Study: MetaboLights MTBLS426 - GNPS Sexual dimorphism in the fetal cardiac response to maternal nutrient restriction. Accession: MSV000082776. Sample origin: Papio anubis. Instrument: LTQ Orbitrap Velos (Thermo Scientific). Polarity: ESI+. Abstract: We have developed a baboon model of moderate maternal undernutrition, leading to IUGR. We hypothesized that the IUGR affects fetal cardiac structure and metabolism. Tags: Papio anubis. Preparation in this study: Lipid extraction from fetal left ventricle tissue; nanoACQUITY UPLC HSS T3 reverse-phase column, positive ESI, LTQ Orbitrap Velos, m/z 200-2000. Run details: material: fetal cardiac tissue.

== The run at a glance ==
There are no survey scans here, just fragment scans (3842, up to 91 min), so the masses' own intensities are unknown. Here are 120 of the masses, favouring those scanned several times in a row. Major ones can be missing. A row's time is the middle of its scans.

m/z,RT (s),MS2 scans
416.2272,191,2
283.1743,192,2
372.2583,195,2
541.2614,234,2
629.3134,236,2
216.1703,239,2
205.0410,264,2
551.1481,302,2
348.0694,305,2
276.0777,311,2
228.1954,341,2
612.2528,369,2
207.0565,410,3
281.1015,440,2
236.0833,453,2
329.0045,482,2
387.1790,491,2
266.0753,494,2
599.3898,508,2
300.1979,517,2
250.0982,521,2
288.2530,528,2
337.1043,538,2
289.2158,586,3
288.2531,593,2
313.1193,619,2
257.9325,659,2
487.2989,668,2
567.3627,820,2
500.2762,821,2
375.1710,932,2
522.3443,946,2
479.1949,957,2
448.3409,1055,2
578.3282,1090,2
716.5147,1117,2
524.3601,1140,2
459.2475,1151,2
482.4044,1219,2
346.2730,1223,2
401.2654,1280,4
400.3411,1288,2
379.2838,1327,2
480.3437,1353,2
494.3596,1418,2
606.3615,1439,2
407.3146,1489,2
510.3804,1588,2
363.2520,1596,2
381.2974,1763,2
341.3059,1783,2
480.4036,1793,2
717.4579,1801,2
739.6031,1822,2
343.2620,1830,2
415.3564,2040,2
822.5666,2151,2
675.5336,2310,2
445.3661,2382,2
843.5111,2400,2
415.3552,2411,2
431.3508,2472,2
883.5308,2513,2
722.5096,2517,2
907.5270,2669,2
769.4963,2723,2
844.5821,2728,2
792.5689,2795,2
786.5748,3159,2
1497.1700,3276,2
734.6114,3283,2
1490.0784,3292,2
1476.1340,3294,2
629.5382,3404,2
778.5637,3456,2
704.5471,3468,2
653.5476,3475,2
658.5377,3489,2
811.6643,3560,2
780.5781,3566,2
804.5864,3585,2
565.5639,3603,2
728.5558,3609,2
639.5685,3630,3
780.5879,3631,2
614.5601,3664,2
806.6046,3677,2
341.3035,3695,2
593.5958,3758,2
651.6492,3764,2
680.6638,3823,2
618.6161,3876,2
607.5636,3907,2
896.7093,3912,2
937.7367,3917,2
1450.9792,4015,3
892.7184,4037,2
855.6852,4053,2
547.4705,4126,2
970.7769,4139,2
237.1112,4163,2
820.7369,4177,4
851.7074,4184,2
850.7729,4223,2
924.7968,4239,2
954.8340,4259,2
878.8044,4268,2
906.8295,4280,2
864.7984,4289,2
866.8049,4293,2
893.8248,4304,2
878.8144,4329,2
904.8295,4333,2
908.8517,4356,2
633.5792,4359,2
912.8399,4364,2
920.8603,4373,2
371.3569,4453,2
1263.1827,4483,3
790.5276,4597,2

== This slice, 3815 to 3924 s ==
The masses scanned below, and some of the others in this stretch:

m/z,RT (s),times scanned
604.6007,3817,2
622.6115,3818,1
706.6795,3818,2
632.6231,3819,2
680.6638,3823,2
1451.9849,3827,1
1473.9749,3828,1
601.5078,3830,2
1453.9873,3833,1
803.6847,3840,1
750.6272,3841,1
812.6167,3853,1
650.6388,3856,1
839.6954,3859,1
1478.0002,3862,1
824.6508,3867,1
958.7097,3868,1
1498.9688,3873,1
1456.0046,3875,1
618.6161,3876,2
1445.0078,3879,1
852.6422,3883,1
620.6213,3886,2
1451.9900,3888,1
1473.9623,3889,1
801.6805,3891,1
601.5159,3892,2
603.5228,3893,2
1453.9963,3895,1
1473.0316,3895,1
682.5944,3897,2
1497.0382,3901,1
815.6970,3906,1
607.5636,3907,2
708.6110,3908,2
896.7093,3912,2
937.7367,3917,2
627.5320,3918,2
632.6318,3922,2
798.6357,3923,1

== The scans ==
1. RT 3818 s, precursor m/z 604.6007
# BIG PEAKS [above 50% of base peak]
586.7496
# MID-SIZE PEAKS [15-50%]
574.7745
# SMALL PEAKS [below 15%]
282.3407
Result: The ion is C40H78NO2+. This scan alone may not settle the call. Much of the strong signal is not assigned to this ion.

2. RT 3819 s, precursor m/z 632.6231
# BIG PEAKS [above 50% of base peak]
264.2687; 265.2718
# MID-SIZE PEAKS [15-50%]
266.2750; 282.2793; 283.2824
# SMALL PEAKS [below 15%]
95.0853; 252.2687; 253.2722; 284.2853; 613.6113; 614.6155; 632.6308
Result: Ion formula probably C42H80NO2+. What was isolated is the M+2 isotope of that ion.

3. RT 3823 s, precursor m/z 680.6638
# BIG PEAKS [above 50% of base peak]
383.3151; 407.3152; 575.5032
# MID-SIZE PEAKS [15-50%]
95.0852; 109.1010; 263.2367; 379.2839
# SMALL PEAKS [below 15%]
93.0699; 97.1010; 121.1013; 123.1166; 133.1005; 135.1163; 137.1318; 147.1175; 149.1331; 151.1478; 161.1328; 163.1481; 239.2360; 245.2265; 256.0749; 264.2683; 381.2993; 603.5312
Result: Fragments with one fitting formula: 163.1481 C12H19+, 151.1478 C11H19+, 137.1318 C10H17+, 135.1163 C10H15+, 123.1166 C9H15+, 121.1013 C9H13+, 109.1010 C8H13+, 97.1010 C7H13+, 95.0852 C7H11+, 93.0699 C7H9+.

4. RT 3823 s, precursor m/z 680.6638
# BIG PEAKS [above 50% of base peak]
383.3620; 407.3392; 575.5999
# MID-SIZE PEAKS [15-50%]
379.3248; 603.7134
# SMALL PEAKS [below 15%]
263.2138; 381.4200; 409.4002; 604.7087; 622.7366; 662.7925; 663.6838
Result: Ranked ion formulas (unconfirmed): C42H86N3O3+ 0.13.

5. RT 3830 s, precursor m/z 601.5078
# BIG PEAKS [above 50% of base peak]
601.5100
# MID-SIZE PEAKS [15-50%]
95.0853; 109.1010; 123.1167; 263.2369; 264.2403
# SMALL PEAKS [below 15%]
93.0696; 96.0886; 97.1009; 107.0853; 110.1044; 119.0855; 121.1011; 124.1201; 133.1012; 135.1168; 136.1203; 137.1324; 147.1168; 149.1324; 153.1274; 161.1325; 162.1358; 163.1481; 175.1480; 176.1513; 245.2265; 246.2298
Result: Fragments with one fitting formula: 163.1481 C12H19+, 161.1325 C12H17+, 153.1274 C10H17O+, 149.1324 C11H17+, 147.1168 C11H15+, 137.1324 C10H17+, 135.1168 C10H15+, 133.1012 C10H13+, 123.1167 C9H15+, 121.1011 C9H13+, 119.0855 C9H11+, 109.1010 C8H13+, 107.0853 C8H11+, 97.1009 C7H13+, 95.0853 C7H11+, 93.0696 C7H9+.

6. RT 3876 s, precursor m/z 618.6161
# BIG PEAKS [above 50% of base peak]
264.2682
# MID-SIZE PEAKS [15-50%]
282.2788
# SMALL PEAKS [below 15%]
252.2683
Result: Fragments are those of a ceramide. Mass fits Cer 18:1;O2/23:0, C41H81NO3, as [M+H-H2O]+.
Fragment ions: 252.2683: C17H34N+; 264.2682: C18H34N+; 282.2788: C18H36NO+

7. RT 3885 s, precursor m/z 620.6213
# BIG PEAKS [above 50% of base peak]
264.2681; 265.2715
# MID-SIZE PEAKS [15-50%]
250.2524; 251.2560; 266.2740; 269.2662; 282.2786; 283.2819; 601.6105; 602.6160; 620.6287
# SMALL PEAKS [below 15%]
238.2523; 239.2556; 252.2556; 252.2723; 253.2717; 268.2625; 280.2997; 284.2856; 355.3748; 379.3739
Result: Ion formula probably C41H80NO2+. What was isolated is the M+2 isotope of that ion.

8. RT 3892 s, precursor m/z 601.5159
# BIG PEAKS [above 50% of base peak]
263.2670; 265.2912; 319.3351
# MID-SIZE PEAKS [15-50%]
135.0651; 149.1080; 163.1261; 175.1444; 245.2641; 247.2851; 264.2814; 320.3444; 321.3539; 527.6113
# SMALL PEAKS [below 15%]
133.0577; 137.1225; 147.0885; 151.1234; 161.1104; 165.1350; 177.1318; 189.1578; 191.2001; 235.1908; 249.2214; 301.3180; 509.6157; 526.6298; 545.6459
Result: Ion formula probably C39H69O4+. This scan alone may not settle the call.

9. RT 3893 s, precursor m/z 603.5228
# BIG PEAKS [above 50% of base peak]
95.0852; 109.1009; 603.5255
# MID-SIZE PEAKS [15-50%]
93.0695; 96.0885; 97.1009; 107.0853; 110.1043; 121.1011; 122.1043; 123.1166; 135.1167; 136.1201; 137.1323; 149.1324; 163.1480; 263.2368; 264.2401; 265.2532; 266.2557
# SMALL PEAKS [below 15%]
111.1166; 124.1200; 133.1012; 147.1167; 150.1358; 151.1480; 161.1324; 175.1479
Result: Ion formula probably C39H69O4+.

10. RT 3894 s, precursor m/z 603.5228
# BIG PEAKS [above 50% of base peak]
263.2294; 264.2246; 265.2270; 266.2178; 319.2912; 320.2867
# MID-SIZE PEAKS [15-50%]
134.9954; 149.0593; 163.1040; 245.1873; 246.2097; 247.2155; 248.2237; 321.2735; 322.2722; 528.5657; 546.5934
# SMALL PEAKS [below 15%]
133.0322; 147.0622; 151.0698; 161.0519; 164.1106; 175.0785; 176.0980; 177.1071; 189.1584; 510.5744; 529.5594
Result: Ion formula probably C39H69O4+. What was isolated is the M+2 isotope of that ion.

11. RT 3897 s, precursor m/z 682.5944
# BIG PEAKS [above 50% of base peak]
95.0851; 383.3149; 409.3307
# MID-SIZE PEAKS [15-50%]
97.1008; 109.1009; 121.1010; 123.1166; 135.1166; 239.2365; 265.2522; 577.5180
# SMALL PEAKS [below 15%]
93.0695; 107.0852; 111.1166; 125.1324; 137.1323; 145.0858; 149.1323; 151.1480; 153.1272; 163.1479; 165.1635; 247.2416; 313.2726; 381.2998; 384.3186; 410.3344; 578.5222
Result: C41H80NO6+; most likely C41H76O6 as [M+NH4]+. No structure assigned. Estimated probability 0.98. Class: Glycerolipids.
Fragment ions: 93.0695: C7H9+; 95.0851: C7H11+; 97.1008: C7H13+; 107.0852: C8H11+; 109.1009: C8H13+; 111.1166: C8H15+; 121.1010: C9H13+; 123.1166: C9H15+; 125.1324: C9H17+; 135.1166: C10H15+; 137.1323: C10H17+; 145.0858: C7H13O3+; 149.1323: C11H17+; 151.1480: C11H19+; 153.1272: C10H17O+; 163.1479: C12H19+; 165.1635: C12H21+; 239.2365: C16H31O+; 247.2416: C18H31+; 265.2522: C18H33O+; 313.2726: C19H37O3+; 381.2998: C23H41O4+; 383.3149: C23H43O4+; 409.3307: C25H45O4+; 577.5180: C37H69O4+

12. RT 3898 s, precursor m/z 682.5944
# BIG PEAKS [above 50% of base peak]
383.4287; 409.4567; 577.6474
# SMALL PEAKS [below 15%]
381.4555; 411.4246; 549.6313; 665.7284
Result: The ion is C41H80NO6+. This scan alone may not settle the call. Much of the strong signal is not assigned to this ion.

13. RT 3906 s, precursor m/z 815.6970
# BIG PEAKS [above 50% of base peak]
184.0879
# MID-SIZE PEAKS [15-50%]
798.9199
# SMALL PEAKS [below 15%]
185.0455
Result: Probably SM 42:1;O2, C47H95N2O6P, as [M+H]+. Estimated probability 0.75.

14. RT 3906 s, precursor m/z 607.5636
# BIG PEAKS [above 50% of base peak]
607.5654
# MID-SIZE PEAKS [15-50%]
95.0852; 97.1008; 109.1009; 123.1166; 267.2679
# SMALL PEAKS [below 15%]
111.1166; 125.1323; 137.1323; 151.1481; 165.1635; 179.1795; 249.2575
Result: The ion is C39H75O4+. Estimated probability 1.00.
Fragment ions: 95.0852: C7H11+; 97.1008: C7H13+; 109.1009: C8H13+; 111.1166: C8H15+; 123.1166: C9H15+; 125.1323: C9H17+; 137.1323: C10H17+; 151.1481: C11H19+; 165.1635: C12H21+; 249.2575: C18H33+; 267.2679: C18H35O+; 607.5654: C39H75O4+ precursor

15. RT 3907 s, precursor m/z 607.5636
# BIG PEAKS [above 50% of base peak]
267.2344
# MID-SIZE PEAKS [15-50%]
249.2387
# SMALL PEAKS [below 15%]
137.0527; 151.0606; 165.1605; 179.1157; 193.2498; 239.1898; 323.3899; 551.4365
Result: The ion is C39H75O4+. This scan alone may not settle the call.

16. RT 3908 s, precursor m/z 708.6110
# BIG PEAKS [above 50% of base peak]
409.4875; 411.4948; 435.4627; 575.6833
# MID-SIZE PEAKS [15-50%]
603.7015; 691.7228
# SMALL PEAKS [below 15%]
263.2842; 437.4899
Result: The ion is C43H82NO6+. This scan alone may not settle the call.

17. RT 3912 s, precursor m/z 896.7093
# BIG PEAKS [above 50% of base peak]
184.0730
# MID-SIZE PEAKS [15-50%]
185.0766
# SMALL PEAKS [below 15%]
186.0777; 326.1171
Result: phosphatidylcholine; PC 44:3; C52H98NO8P; [M+H]+.
Fragment ions: 184.0730: C5H15NO4P+

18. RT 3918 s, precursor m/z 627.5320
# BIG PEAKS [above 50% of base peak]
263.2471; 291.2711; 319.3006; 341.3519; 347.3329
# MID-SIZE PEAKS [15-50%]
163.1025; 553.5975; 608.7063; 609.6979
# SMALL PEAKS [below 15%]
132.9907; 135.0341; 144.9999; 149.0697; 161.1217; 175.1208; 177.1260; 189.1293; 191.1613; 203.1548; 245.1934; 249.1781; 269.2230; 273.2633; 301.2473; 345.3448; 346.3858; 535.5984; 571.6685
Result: The ion is C41H71O4+. This scan alone may not settle the call. Much of the strong signal is not assigned to this ion.

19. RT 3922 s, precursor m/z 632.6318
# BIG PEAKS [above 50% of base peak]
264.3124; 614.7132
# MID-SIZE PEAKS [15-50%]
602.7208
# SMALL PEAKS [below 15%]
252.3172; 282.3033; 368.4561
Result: The ion is C42H82NO2+. This scan alone may not settle the call. Much of the strong signal is not assigned to this ion.

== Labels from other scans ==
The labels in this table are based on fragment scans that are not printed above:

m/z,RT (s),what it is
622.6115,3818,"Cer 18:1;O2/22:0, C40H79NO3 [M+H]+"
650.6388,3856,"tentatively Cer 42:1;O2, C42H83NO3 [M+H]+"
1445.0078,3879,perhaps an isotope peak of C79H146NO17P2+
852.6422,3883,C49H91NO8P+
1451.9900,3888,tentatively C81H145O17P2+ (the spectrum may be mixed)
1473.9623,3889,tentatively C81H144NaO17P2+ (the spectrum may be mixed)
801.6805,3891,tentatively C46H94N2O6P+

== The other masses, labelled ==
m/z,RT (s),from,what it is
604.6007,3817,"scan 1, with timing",probably [M+H-H2O]+ of the molecule that gives 622.6115 (Cer 18:1;O2/22:0)
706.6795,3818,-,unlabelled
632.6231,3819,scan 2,perhaps an isotope peak of C42H80NO2+
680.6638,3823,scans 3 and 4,unlabelled
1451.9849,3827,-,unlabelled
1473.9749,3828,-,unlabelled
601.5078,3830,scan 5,unlabelled
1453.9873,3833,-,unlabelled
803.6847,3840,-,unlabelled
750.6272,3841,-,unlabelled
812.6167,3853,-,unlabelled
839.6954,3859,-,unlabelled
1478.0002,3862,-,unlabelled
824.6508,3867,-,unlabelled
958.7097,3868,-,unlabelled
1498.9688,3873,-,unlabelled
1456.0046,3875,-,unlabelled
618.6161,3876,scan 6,"Cer 18:1;O2/23:0, C41H81NO3 [M+H-H2O]+"
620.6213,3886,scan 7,perhaps an isotope peak of C41H80NO2+
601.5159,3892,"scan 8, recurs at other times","tentatively C39H69O4+ (perhaps background, or a peak's tail)"
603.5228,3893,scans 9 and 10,perhaps an isotope peak of C39H69O4+
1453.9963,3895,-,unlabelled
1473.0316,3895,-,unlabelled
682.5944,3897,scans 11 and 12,probably C41H76O6 [M+NH4]+
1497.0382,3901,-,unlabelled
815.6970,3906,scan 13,"likely SM 42:1;O2, C47H95N2O6P [M+H]+"
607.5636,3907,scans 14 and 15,C39H75O4+
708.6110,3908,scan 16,probably C43H82NO6+
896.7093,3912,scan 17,"PC 44:3, C52H98NO8P [M+H]+"
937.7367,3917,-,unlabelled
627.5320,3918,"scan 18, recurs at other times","probably C41H71O4+ (the spectrum may be mixed) (perhaps background, or a peak's tail)"
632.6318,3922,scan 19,probably C42H82NO2+ (the spectrum may be mixed)
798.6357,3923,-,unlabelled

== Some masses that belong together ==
- At 3818 s, 2 masses probably come from one molecule, Cer 18:1;O2/22:0 (C40H79NO3): 622.6115 [M+H]+ and 604.6007 [M+H-H2O]+.